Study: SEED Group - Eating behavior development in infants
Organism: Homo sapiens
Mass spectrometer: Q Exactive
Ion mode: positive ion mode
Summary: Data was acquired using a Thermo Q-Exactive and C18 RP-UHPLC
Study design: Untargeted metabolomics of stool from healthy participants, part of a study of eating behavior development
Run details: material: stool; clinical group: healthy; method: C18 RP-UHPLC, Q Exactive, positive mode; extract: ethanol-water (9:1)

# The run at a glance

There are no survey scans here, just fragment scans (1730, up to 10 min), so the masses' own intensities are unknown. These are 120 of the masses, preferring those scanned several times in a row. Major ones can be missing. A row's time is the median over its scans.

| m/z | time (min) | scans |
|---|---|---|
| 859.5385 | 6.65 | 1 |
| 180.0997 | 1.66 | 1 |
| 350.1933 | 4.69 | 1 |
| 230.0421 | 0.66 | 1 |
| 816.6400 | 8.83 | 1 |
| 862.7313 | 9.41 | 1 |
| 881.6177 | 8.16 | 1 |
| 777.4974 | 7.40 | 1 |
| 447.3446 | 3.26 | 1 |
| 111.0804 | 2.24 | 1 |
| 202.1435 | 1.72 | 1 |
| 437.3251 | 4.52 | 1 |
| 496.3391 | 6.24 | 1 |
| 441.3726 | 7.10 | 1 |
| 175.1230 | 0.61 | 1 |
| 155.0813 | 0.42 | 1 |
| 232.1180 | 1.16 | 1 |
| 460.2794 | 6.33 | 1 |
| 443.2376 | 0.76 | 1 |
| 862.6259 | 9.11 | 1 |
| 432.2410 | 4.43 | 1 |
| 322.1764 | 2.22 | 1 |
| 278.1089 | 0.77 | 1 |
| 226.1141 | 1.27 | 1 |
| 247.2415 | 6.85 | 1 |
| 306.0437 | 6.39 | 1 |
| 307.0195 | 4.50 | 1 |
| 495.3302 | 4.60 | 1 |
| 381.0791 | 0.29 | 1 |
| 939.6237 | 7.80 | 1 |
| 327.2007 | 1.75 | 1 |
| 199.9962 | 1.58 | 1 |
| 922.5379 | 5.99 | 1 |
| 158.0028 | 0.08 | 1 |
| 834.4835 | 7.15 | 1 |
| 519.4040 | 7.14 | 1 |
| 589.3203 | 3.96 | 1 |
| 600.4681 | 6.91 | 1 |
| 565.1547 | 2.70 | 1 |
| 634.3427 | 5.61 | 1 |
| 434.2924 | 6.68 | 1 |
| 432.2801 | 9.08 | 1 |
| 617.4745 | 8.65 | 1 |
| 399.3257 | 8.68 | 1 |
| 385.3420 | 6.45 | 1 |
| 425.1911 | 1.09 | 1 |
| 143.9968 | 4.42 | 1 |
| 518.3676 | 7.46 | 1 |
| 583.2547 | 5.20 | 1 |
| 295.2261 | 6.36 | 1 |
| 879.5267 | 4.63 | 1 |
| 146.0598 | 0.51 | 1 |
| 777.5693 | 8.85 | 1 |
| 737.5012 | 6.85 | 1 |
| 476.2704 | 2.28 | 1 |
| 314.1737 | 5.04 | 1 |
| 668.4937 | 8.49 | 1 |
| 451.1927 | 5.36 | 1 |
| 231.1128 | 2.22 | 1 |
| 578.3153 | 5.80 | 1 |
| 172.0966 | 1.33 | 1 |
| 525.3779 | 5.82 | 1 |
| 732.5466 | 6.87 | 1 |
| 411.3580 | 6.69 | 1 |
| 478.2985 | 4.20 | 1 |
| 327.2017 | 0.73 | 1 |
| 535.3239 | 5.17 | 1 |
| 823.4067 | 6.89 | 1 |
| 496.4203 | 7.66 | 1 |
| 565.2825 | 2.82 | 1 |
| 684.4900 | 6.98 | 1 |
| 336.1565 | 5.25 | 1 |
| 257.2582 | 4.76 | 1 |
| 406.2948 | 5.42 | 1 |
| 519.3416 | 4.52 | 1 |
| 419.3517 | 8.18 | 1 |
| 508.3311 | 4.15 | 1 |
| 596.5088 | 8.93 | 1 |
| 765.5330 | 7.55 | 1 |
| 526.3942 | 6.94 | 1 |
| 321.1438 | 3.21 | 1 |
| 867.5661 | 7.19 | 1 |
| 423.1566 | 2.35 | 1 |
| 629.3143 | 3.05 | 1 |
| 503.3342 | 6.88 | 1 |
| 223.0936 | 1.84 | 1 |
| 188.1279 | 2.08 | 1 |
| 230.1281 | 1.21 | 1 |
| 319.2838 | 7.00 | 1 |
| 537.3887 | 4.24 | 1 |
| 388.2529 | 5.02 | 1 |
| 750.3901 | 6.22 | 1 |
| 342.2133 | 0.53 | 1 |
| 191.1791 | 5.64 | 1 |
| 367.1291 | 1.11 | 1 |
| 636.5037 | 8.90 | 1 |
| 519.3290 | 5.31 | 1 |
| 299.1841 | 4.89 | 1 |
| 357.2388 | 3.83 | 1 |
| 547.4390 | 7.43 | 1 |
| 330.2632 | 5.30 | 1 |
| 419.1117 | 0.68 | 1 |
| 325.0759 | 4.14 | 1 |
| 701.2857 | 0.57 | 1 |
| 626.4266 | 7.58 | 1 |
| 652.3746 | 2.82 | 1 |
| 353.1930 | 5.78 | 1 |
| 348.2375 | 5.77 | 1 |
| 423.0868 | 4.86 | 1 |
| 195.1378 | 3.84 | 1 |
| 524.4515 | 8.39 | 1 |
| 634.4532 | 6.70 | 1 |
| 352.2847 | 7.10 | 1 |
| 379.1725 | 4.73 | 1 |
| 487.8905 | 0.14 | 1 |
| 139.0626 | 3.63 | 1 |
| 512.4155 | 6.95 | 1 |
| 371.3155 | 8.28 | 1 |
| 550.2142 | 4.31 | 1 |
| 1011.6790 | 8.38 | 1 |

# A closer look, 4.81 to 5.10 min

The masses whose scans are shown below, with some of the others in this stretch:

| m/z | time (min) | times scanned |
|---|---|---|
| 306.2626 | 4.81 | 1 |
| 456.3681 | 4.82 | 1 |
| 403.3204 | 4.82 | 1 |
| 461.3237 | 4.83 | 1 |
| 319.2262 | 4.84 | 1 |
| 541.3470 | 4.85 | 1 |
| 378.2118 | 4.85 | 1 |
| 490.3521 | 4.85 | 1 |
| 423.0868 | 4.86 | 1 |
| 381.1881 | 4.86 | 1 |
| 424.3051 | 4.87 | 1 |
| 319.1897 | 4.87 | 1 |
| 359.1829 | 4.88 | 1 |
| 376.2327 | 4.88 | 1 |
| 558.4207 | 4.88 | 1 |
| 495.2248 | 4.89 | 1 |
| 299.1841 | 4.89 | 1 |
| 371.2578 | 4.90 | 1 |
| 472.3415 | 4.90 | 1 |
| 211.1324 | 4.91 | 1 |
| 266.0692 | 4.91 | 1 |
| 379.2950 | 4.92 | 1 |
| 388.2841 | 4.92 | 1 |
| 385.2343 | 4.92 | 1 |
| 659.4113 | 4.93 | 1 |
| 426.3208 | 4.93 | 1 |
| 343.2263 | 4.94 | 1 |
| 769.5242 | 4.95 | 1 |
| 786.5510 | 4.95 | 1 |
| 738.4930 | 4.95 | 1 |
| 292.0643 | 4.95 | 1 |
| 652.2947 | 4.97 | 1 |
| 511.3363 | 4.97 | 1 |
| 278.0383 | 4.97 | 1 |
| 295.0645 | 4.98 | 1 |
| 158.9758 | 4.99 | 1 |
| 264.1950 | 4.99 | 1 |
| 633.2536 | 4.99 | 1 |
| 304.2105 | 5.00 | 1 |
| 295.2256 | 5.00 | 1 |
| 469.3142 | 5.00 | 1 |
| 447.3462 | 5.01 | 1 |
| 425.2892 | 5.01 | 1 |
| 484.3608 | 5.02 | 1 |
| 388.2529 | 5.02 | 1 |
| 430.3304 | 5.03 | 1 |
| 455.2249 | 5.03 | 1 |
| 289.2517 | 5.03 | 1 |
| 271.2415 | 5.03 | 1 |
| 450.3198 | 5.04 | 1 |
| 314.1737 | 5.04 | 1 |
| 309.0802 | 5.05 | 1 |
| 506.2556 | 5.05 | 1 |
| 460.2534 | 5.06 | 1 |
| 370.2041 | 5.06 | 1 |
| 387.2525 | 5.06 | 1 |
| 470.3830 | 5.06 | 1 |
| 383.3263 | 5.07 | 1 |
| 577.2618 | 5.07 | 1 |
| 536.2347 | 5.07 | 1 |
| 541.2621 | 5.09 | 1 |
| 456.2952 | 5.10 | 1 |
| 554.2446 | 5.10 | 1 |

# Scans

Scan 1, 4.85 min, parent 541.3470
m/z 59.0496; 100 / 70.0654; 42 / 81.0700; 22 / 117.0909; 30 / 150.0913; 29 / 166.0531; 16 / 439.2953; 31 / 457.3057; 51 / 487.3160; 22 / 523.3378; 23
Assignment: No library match. Formula candidates: C28H49N2O8+, score 0.85. If right, neutral C28H48N2O8, [M+H]+. If C28H49N2O8+: fragment formulas: 523.3378 C28H47N2O7+, 487.3160 C28H43N2O5+, 457.3057 C27H41N2O4+, 439.2953 C27H39N2O3+, 150.0913 C9H12NO+, 117.0909 C6H13O2+, 81.0700 C6H9+, 70.0654 C4H8N+, 59.0496 C3H7O+. Mass differences fit H2O to 523.3378, 3 H2O to 487.3160.

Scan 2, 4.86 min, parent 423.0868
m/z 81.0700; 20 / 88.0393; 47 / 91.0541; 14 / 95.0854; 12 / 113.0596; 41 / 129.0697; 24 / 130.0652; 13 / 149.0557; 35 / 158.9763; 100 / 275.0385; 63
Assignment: C20H21Cl2N2O4+; most likely C20H20Cl2N2O4 as [M+H]+. No structure assigned.
Peak formulas, by exact mass: 275.0385: C16H13Cl2+; 158.9763: C7H5Cl2+; 149.0557: C4H9N2O4+; 130.0652: C9H8N+; 129.0697: C10H9+; 113.0596: C6H9O2+; 95.0854: C7H11+; 91.0541: C7H7+; 88.0393: C3H6NO2+; 81.0700: C6H9+

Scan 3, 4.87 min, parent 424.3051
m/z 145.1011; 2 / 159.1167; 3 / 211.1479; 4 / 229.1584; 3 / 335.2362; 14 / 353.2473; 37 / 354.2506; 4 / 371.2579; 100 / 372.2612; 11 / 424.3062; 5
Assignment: [M+NH4]+ of C24H38O5; probably 3-Dehydrocholic acid, CC(CCC(=O)O)C1CCC2C3C(O)CC4CC(=O)CCC4(C)C3CC(O)C12C or a near isomer. Class: Steroids and steroid derivatives.
Possible structures for C24H38O5 [M+NH4]+ (probability): 3-Dehydrocholic acid, CC(CCC(=O)O)C1CCC2C3C(O)CC4CC(=O)CCC4(C)C3CC(O)C12C (31%); not listed (69%)
Peak formulas, by exact mass: 424.3062: C24H42NO5+ (precursor); 371.2579: C24H35O3+ (loss of 2 H2O + NH3); 353.2473: C24H33O2+; 335.2362: C24H31O+

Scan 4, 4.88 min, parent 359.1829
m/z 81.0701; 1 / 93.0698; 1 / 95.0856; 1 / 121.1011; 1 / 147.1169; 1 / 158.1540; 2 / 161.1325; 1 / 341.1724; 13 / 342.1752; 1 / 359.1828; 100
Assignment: C19H28NaO5+; most likely C19H28O5 as [M+Na]+. No structure assigned.
Peak formulas, by exact mass: 359.1828: C19H28NaO5+ (precursor); 341.1724: C19H26NaO4+ (loss of H2O); 161.1325: C12H17+; 147.1169: C11H15+; 95.0856: C7H11+; 93.0698: C7H9+; 81.0701: C6H9+

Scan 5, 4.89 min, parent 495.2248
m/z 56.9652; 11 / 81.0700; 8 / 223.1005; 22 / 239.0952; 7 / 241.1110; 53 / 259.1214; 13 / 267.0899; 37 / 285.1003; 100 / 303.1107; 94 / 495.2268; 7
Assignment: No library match. Formula candidates: C22H41O8P2+, score 0.22. Small ions: 81.0700 C6H9+.

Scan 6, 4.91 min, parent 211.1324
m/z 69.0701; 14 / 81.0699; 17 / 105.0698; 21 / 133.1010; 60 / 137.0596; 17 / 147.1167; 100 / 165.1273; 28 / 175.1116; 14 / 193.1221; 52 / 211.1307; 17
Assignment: Putatively Jasmonic acid (C12H18O3, [M+H]+): C1(CC(=O)O)CCC(=O)C1CC=CCC. Class: Lipids and lipid-like molecules / Fatty Acyls.
Peak formulas, by exact mass: 211.1307: C12H19O3+ (precursor); 193.1221: C12H17O2+ (loss of H2O); 175.1116: C12H15O+ (loss of 2 H2O); 165.1273: C11H17O+ (loss of CH2O2); 147.1167: C11H15+ (loss of CH2O2 + H2O); 137.0596: C8H9O2+ (loss of C4H10O); 105.0698: C8H9+; 81.0699: C6H9+; 69.0701: C5H9+

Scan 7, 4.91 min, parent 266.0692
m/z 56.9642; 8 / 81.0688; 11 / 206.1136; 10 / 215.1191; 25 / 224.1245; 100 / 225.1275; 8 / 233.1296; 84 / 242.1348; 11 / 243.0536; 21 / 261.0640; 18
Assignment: Reads as metal adduct ion. This scan alone may not settle the call.

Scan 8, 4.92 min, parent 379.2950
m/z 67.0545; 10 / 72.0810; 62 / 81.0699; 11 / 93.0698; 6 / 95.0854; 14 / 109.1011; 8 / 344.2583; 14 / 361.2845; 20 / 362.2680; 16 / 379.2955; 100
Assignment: C22H39N2O3+; most likely C22H38N2O3 as [M+H]+. No structure assigned.
Peak formulas, by exact mass: 379.2955: C22H39N2O3+ (precursor); 362.2680: C22H36NO3+ (loss of NH3); 361.2845: C22H37N2O2+ (loss of H2O); 344.2583: C22H34NO2+ (loss of H2O + NH3); 109.1011: C8H13+; 95.0854: C7H11+; 93.0698: C7H9+; 81.0699: C6H9+; 72.0810: C4H10N+; 67.0545: C5H7+

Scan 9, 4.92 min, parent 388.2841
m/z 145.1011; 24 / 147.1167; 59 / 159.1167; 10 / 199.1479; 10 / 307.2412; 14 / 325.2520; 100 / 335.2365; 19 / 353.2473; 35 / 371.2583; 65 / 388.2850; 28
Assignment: The ion is C24H38NO3+.
Peak formulas, by exact mass: 388.2850: C24H38NO3+ (precursor); 371.2583: C24H35O3+ (loss of NH3); 353.2473: C24H33O2+ (loss of H2O + NH3); 335.2365: C24H31O+ (loss of 2 H2O + NH3); 325.2520: C23H33O+ (loss of CH5NO2); 307.2412: C23H31+; 199.1479: C15H19+; 159.1167: C12H15+; 147.1167: C11H15+; 145.1011: C11H13+

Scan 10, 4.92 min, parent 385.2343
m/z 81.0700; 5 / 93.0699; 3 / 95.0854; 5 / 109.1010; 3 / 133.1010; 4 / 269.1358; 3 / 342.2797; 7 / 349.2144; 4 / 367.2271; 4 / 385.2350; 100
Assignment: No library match. No confident formula. Mass differences fit 2 H2O to 349.2144. Small ions: 109.1010 C8H13+, 95.0854 C7H11+, 93.0699 C7H9+, 81.0700 C6H9+.

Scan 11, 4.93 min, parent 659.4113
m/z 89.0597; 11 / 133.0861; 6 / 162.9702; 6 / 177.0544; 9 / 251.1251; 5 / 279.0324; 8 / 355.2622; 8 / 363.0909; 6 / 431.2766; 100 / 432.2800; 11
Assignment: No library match. No confident formula. Small ions: 89.0597 C4H9O2+.

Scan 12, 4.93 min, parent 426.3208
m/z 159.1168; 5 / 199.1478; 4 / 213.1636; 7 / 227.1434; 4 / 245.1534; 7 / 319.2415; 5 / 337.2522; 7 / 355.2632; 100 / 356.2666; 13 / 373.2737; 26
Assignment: Neutral formula C24H40O5 ([M+NH4]+); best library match cholic acid, SMILES CC(CCC(=O)O)C1CCC2C3C(O)CC4CC(O)CCC4(C)C3CC(O)C12C.
Peak formulas, by exact mass: 373.2737: C24H37O3+ (loss of 2 H2O + NH3); 355.2632: C24H35O2+; 337.2522: C24H33O+; 227.1434: C16H19O+; 213.1636: C16H21+; 199.1478: C15H19+; 159.1168: C12H15+

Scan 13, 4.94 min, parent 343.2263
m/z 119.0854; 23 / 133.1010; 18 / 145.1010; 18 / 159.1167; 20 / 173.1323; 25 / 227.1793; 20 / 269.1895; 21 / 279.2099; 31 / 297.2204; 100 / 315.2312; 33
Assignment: The ion is C22H31O3+.
Peak formulas, by exact mass: 315.2312: C21H31O2+ (loss of CO); 297.2204: C21H29O+ (loss of CH2O2); 279.2099: C21H27+ (loss of CH2O2 + H2O); 269.1895: C19H25O+ (loss of C3H6O2); 227.1793: C17H23+; 173.1323: C13H17+; 159.1167: C12H15+; 145.1010: C11H13+; 119.0854: C9H11+

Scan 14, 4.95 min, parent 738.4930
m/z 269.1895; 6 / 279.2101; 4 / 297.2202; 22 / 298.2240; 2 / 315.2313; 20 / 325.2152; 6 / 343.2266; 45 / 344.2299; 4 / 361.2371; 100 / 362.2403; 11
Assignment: Ion formula probably C44H68NO8+. Another ion of the same compound would help confirm this.
Peak formulas, by exact mass: 361.2371: C22H33O4+; 343.2266: C22H31O3+; 325.2152: C22H29O2+; 315.2313: C21H31O2+; 297.2202: C21H29O+; 279.2101: C21H27+; 269.1895: C19H25O+

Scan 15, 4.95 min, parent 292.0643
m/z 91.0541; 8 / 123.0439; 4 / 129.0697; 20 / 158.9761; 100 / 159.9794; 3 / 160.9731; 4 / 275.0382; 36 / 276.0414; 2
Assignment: The ion is C16H16Cl2N+.
Peak formulas, by exact mass: 275.0382: C16H13Cl2+ (loss of NH3); 158.9761: C7H5Cl2+; 129.0697: C10H9+; 91.0541: C7H7+

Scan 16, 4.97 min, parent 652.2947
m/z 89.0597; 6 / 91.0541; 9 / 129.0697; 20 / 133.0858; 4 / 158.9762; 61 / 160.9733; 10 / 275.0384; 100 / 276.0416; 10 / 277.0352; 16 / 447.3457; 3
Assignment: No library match. No confident formula. Small ions: 129.0697 C10H9+, 91.0541 C7H7+, 89.0597 C4H9O2+.

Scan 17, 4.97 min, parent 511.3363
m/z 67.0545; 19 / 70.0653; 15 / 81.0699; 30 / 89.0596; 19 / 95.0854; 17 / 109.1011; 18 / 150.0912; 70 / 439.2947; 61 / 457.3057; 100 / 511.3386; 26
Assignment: Ion formula probably C27H47N2O7+.
Peak formulas, by exact mass: 511.3386: C27H47N2O7+ (precursor); 457.3057: C27H41N2O4+ (loss of 3 H2O); 439.2947: C27H39N2O3+; 150.0912: C9H12NO+; 109.1011: C8H13+; 95.0854: C7H11+; 81.0699: C6H9+; 70.0653: C4H8N+; 67.0545: C5H7+

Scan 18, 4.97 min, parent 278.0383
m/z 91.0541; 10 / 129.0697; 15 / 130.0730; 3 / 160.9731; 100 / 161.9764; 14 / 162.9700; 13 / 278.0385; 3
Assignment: Reads as inorganic or metal-containing ion.

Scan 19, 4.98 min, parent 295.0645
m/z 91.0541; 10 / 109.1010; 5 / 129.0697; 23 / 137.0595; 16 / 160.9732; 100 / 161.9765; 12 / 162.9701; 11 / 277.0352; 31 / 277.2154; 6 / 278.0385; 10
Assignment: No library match. No confident formula. Small ions: 129.0697 C10H9+, 109.1010 C8H13+, 91.0541 C7H7+.

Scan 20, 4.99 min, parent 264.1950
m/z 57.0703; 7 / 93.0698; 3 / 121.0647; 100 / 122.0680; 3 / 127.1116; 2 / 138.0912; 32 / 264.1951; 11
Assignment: [M+H]+ of C16H25NO2; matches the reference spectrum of CCCCCCCC(=O)NCCc1ccc(O)cc1.
Peak formulas, by exact mass: 264.1951: C16H26NO2+ (precursor); 138.0912: C8H12NO+; 127.1116: C8H15O+; 121.0647: C8H9O+; 93.0698: C7H9+; 57.0703: C4H9+

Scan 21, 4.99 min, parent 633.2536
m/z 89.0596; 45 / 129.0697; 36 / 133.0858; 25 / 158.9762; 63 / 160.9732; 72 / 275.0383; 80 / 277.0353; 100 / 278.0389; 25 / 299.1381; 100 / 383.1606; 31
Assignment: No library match. No confident formula. Small ions: 129.0697 C10H9+, 89.0596 C4H9O2+.

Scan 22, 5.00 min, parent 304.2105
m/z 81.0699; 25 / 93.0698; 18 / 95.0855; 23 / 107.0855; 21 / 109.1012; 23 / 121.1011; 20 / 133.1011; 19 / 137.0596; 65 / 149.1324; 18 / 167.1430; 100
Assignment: C15H30NO5+; most likely C15H26O5 as [M+NH4]+. No structure assigned.
Peak formulas, by exact mass: 167.1430: C11H19O+; 149.1324: C11H17+; 137.0596: C8H9O2+; 109.1012: C8H13+; 107.0855: C8H11+; 95.0855: C7H11+; 93.0698: C7H9+; 81.0699: C6H9+

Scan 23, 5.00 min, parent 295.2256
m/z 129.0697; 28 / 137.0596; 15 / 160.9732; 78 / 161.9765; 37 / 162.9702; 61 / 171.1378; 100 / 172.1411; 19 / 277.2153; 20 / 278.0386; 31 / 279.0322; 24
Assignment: Tentatively the lipid FA 18:3;O (C18H30O3, [M+H]+). Some main peaks are unassigned, so the spectrum may be mixed.

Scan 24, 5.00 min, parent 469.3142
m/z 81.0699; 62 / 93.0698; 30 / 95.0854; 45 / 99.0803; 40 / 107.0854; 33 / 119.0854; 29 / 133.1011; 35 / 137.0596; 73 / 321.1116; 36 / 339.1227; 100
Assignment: Ion formula probably C26H45O7+. Another ion of the same compound would help confirm this.
Peak formulas, by exact mass: 137.0596: C8H9O2+; 119.0854: C9H11+; 107.0854: C8H11+; 99.0803: C6H11O+; 95.0854: C7H11+; 93.0698: C7H9+; 81.0699: C6H9+

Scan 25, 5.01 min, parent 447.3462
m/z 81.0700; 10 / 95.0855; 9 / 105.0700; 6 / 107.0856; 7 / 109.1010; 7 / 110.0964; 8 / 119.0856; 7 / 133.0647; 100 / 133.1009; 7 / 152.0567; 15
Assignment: The ion is C28H47O4+.
Peak formulas, by exact mass: 133.0647: C9H9O+; 119.0856: C9H11+; 109.1010: C8H13+; 107.0856: C8H11+; 105.0700: C8H9+; 95.0855: C7H11+; 81.0700: C6H9+

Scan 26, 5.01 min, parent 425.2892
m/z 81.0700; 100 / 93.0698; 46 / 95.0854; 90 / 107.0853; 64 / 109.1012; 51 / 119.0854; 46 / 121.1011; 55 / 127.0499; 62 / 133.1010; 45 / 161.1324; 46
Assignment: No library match. No confident formula. Small ions: 161.1324 C12H17+, 127.0499 C5H7N2O2+, 119.0854 C9H11+, 109.1012 C8H13+, 107.0853 C8H11+, 95.0854 C7H11+, 93.0698 C7H9+, 81.0700 C6H9+.

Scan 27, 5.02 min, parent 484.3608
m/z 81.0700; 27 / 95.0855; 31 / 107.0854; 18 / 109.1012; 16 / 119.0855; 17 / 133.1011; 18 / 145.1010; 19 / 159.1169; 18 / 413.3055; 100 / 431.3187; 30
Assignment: C27H50NO6+; most likely C27H46O6 as [M+NH4]+. No structure assigned. Class: Steroids and steroid derivatives.
Possible structures for C27H46O6 [M+NH4]+ (probability): CC(CCC(O)C(C)C(=O)O)C1CCC2C3C(O)CC4CC(O)CCC4(C)C3CC(O)C12C (16%); CC(CCCC(CO)C(=O)O)C1CCC2C3C(O)CC4CC(O)CCC4(C)C3CC(O)C12C (15%); CC(CC(O)CC(C)C1CCC2C3C(O)CC4CC(O)CCC4(C)C3CC(O)C12C)C(=O)O (9%); CC(CCCC(C)C1CCC2C3C(O)C(O)C4CC(O)CCC4(C)C3CC(O)C12C)C(=O)O (4%); CC(CCC(O)C(C)C1CCC2C3C(O)CC4CC(O)CCC4(C)C3CC(O)C12C)C(=O)O (3%); not listed (53%)
Peak formulas, by exact mass: 413.3055: C27H41O3+; 159.1169: C12H15+; 145.1010: C11H13+; 119.0855: C9H11+; 109.1012: C8H13+; 107.0854: C8H11+; 95.0855: C7H11+; 81.0700: C6H9+

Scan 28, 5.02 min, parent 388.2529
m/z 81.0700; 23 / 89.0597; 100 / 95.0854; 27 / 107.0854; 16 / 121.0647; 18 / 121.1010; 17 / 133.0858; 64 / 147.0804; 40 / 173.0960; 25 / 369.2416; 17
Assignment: Likely Octaethylene glycol, OCCOCCOCCOCCOCCOCCOCCOCCO (C16H34O9, [M+NH4]+).
Possible structures for C16H34O9 [M+NH4]+ (probability): Octaethylene glycol, OCCOCCOCCOCCOCCOCCOCCOCCO (79%); not listed (21%)
Peak formulas, by exact mass: 173.0960: C12H13O+; 147.0804: C10H11O+; 121.0647: C8H9O+; 107.0854: C8H11+; 95.0854: C7H11+; 89.0597: C4H9O2+; 81.0700: C6H9+

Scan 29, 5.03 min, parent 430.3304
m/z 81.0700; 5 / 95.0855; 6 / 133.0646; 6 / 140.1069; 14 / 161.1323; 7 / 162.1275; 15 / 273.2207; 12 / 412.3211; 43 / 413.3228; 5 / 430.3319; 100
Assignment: The ion is C27H44NO3+. Class: Steroids and steroid derivatives.
Peak formulas, by exact mass: 430.3319: C27H44NO3+ (precursor); 412.3211: C27H42NO2+ (loss of H2O); 273.2207: C19H29O+; 162.1275: C11H16N+; 161.1323: C12H17+; 140.1069: C8H14NO+; 133.0646: C9H9O+; 95.0855: C7H11+; 81.0700: C6H9+

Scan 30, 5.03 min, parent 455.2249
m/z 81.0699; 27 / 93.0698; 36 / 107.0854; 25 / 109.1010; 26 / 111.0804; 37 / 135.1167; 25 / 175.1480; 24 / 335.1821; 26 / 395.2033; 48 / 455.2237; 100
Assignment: C21H36NaO9+; most likely C21H36O9 as [M+Na]+. No structure assigned. Class: Carboxylic acids and derivatives.
Peak formulas, by exact mass: 455.2237: C21H36NaO9+ (precursor); 395.2033: C19H32NaO7+ (loss of C2H4O2); 335.1821: C17H28NaO5+; 175.1480: C13H19+; 135.1167: C10H15+; 111.0804: C7H11O+; 109.1010: C8H13+; 107.0854: C8H11+; 93.0698: C7H9+; 81.0699: C6H9+

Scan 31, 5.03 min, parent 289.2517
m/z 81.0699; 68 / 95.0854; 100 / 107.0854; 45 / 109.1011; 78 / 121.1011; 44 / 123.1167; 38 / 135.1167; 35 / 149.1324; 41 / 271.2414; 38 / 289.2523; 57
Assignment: The ion is C20H33O+.
Peak formulas, by exact mass: 289.2523: C20H33O+ (precursor); 271.2414: C20H31+ (loss of H2O); 149.1324: C11H17+; 135.1167: C10H15+; 123.1167: C9H15+; 109.1011: C8H13+; 107.0854: C8H11+; 95.0854: C7H11+; 81.0699: C6H9+

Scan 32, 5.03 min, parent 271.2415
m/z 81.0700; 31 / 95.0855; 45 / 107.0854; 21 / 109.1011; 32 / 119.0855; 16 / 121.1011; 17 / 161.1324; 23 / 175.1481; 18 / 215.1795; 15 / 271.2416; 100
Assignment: The ion is C20H31+.
Peak formulas, by exact mass: 271.2416: C20H31+ (precursor); 215.1795: C16H23+ (loss of C4H8); 175.1481: C13H19+ (loss of C7H12); 161.1324: C12H17+; 119.0855: C9H11+; 109.1011: C8H13+; 107.0854: C8H11+; 95.0855: C7H11+; 81.0700: C6H9+

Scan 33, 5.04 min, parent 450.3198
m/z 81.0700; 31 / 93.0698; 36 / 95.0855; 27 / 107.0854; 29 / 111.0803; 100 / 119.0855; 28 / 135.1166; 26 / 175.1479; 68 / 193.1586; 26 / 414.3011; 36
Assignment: [M+H]+ of C26H43NO5: Glycoursodeoxycholic acid, CC(CCC(=O)NCC(=O)O)C1CCC2C3C(O)CC4CC(O)CCC4(C)C3CCC12C, or an isomer much like it. Class: Steroids and steroid derivatives.
Peak formulas, by exact mass: 414.3011: C26H40NO3+ (loss of 2 H2O); 193.1586: C13H21O+; 175.1479: C13H19+; 135.1166: C10H15+; 119.0855: C9H11+; 111.0803: C7H11O+; 107.0854: C8H11+; 95.0855: C7H11+; 93.0698: C7H9+; 81.0700: C6H9+

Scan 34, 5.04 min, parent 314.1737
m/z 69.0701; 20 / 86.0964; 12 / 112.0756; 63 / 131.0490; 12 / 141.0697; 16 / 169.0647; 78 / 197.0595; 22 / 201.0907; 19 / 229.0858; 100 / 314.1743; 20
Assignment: The ion is C19H24NO3+.
Peak formulas, by exact mass: 314.1743: C19H24NO3+ (precursor); 229.0858: C14H13O3+ (loss of C5H11N); 201.0907: C13H13O2+; 197.0595: C13H9O2+; 169.0647: C12H9O+; 141.0697: C11H9+; 131.0490: C9H7O+; 112.0756: C6H10NO+; 86.0964: C5H12N+; 69.0701: C5H9+

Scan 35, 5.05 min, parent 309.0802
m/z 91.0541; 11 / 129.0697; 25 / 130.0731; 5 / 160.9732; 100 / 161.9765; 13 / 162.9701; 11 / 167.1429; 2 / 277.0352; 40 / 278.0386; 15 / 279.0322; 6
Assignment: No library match. No confident formula. Small ions: 129.0697 C10H9+, 91.0541 C7H7+.

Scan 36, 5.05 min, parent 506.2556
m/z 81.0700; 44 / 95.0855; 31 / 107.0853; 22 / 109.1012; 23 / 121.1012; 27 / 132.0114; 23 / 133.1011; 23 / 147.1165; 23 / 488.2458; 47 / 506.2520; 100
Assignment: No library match. Formula candidates: C27H40NO6S+, score 0.86. If C27H40NO6S+: assigned ions: 488.2458 C27H38NO5S+, 147.1165 C11H15+, 132.0114 C4H6NO2S+, 109.1012 C8H13+, 107.0853 C8H11+, 95.0855 C7H11+, 81.0700 C6H9+. Mass differences fit H2O to 488.2458.

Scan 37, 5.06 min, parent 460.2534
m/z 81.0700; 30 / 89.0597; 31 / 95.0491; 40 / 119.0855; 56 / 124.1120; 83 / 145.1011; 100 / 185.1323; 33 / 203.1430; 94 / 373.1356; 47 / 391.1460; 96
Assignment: The ion is C22H38NO9+.
Peak formulas, by exact mass: 203.1430: C14H19O+; 185.1323: C14H17+; 145.1011: C11H13+; 119.0855: C9H11+; 95.0491: C6H7O+; 89.0597: C4H9O2+; 81.0700: C6H9+

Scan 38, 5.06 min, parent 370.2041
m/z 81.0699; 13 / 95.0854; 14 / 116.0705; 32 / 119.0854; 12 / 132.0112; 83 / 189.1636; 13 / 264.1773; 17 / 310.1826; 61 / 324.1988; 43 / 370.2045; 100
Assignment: C19H32NO4S+; most likely C19H31NO4S as [M+H]+. No structure assigned.
Peak formulas, by exact mass: 370.2045: C19H32NO4S+ (precursor); 324.1988: C18H30NO2S+ (loss of CH2O2); 310.1826: C17H28NO2S+ (loss of C2H4O2); 264.1773: C16H26NS+; 189.1636: C14H21+; 132.0112: C4H6NO2S+; 119.0854: C9H11+; 116.0705: C5H10NO2+; 95.0854: C7H11+; 81.0699: C6H9+

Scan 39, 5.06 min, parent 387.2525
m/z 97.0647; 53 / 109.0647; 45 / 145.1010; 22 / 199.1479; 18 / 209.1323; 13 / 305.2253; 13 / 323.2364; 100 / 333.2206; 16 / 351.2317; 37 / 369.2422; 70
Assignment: The ion is C24H35O4+.
Peak formulas, by exact mass: 369.2422: C24H33O3+ (loss of H2O); 351.2317: C24H31O2+ (loss of 2 H2O); 333.2206: C24H29O+ (loss of 3 H2O); 323.2364: C23H31O+ (loss of CH2O2 + H2O); 305.2253: C23H29+; 209.1323: C16H17+; 199.1479: C15H19+; 145.1010: C11H13+; 109.0647: C7H9O+; 97.0647: C6H9O+

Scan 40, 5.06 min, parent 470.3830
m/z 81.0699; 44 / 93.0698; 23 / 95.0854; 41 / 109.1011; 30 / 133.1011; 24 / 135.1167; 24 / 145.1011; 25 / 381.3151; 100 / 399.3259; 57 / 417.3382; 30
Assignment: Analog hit: a known compound | CCC1C(O)C2C(CC(O)C3(C)C(C(C)CC(C)C(=O)O)CCC23)C2(C)CCC(O)CC12 | [M+NH4]+ | delta +2.0157 | +H2. Ion C27H52NO5+, neutral C27H48O5. Treat the relationship as a lead only.
Peak formulas, by exact mass: 399.3259: C27H43O2+; 145.1011: C11H13+; 135.1167: C10H15+; 109.1011: C8H13+; 95.0854: C7H11+; 93.0698: C7H9+; 81.0699: C6H9+

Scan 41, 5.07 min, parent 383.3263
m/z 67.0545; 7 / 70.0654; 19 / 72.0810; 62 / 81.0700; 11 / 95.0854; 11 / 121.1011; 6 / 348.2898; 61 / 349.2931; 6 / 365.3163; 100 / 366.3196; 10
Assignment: C22H43N2O3+; most likely C22H42N2O3 as [M+H]+. No structure assigned.
Peak formulas, by exact mass: 365.3163: C22H41N2O2+ (loss of H2O); 348.2898: C22H38NO2+ (loss of H2O + NH3); 95.0854: C7H11+; 81.0700: C6H9+; 72.0810: C4H10N+; 70.0654: C4H8N+; 67.0545: C5H7+

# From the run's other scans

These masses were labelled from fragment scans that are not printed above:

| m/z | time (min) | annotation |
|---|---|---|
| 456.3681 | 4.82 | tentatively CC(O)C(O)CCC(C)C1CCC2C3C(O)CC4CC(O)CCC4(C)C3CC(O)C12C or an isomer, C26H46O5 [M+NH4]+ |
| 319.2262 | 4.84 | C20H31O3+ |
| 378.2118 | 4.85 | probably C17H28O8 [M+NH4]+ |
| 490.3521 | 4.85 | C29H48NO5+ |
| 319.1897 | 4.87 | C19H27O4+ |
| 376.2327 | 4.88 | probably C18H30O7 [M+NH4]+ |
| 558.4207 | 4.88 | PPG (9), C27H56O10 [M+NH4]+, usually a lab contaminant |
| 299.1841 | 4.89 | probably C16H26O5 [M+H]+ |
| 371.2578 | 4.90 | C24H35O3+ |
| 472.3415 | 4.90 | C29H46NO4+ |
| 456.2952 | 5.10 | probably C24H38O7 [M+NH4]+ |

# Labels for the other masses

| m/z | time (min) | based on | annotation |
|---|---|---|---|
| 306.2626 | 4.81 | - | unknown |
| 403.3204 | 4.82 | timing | probably [M+H-2H2O]+ of the molecule that gives 456.3681 (C26H46O5) |
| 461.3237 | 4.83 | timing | probably [M+Na]+ of the molecule that gives 456.3681 (C26H46O5) |
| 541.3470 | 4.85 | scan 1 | unknown |
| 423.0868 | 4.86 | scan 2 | probably C20H20Cl2N2O4 [M+H]+ |
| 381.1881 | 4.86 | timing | probably [M+Na]+ of the molecule that gives 376.2327 (C18H30O7) |
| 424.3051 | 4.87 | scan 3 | likely 3-Dehydrocholic acid or an isomer, C24H38O5 [M+NH4]+ |
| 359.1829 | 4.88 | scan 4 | probably C19H28O5 [M+Na]+ |
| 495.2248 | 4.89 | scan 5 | unknown |
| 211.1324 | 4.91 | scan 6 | putatively Jasmonic acid, C12H18O3 [M+H]+ |
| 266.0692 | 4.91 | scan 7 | probably a metal adduct ion |
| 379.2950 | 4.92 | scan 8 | probably C22H38N2O3 [M+H]+ |
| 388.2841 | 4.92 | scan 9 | C24H38NO3+ |
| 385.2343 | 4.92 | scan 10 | unknown |
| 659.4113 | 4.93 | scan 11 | unknown |
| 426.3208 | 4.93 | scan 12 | putatively cholic acid, C24H40O5 [M+NH4]+ |
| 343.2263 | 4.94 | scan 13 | C22H31O3+ |
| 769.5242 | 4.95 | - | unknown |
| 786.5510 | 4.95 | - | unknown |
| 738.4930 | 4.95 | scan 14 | tentatively C44H68NO8+ |
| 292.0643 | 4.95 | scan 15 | C16H16Cl2N+ |
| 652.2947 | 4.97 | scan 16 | unknown |
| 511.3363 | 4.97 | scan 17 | tentatively C27H47N2O7+ |
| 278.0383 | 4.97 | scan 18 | probably an inorganic or metal-containing ion |
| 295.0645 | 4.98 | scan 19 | unknown |
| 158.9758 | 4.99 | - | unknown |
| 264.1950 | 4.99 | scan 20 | putatively CCCCCCCC(=O)NCCc1ccc(O)cc1, C16H25NO2 [M+H]+ |
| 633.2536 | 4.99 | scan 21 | unknown |
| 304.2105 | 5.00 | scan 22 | probably C15H26O5 [M+NH4]+ |
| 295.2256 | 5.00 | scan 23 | tentatively FA 18:3;O, C18H30O3 [M+H]+ (the spectrum may be mixed) |
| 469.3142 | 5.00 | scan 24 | tentatively C26H45O7+ |
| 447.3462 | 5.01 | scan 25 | C28H47O4+ |
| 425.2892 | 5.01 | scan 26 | unknown |
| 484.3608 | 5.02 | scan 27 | probably C27H46O6 [M+NH4]+ |
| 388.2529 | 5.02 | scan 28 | likely Octaethylene glycol, C16H34O9 [M+NH4]+, usually a lab contaminant |
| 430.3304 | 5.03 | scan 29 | C27H44NO3+ |
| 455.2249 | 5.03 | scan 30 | probably C21H36O9 [M+Na]+ |
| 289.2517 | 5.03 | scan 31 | C20H33O+ |
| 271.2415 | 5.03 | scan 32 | C20H31+ |
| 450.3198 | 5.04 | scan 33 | Glycoursodeoxycholic acid or an isomer, C26H43NO5 [M+H]+ |
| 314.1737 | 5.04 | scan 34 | C19H24NO3+ |
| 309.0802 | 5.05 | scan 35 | unknown |
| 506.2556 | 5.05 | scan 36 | unknown |
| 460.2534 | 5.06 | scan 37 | C22H38NO9+ |
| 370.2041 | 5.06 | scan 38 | probably C19H31NO4S [M+H]+ |
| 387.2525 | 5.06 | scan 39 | C24H35O4+ |
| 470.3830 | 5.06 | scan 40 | probably C27H48O5 [M+NH4]+ |
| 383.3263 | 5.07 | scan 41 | probably C22H42N2O3 [M+H]+ |
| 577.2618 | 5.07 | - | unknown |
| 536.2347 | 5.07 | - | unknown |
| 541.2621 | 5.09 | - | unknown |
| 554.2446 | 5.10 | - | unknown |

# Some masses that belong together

- At 4.82 min, 3 masses probably come from one molecule, tentatively CC(O)C(O)CCC(C)C1CCC2C3C(O)CC4CC(O)CCC4(C)C3CC(O)C12C or an isomer (C26H46O5): 456.3681 [M+NH4]+, 461.3237 [M+Na]+ and 403.3204 [M+H-2H2O]+.
- At 4.88 min, 2 masses probably come from one molecule, C18H30O7: 376.2327 [M+NH4]+ and 381.1881 [M+Na]+.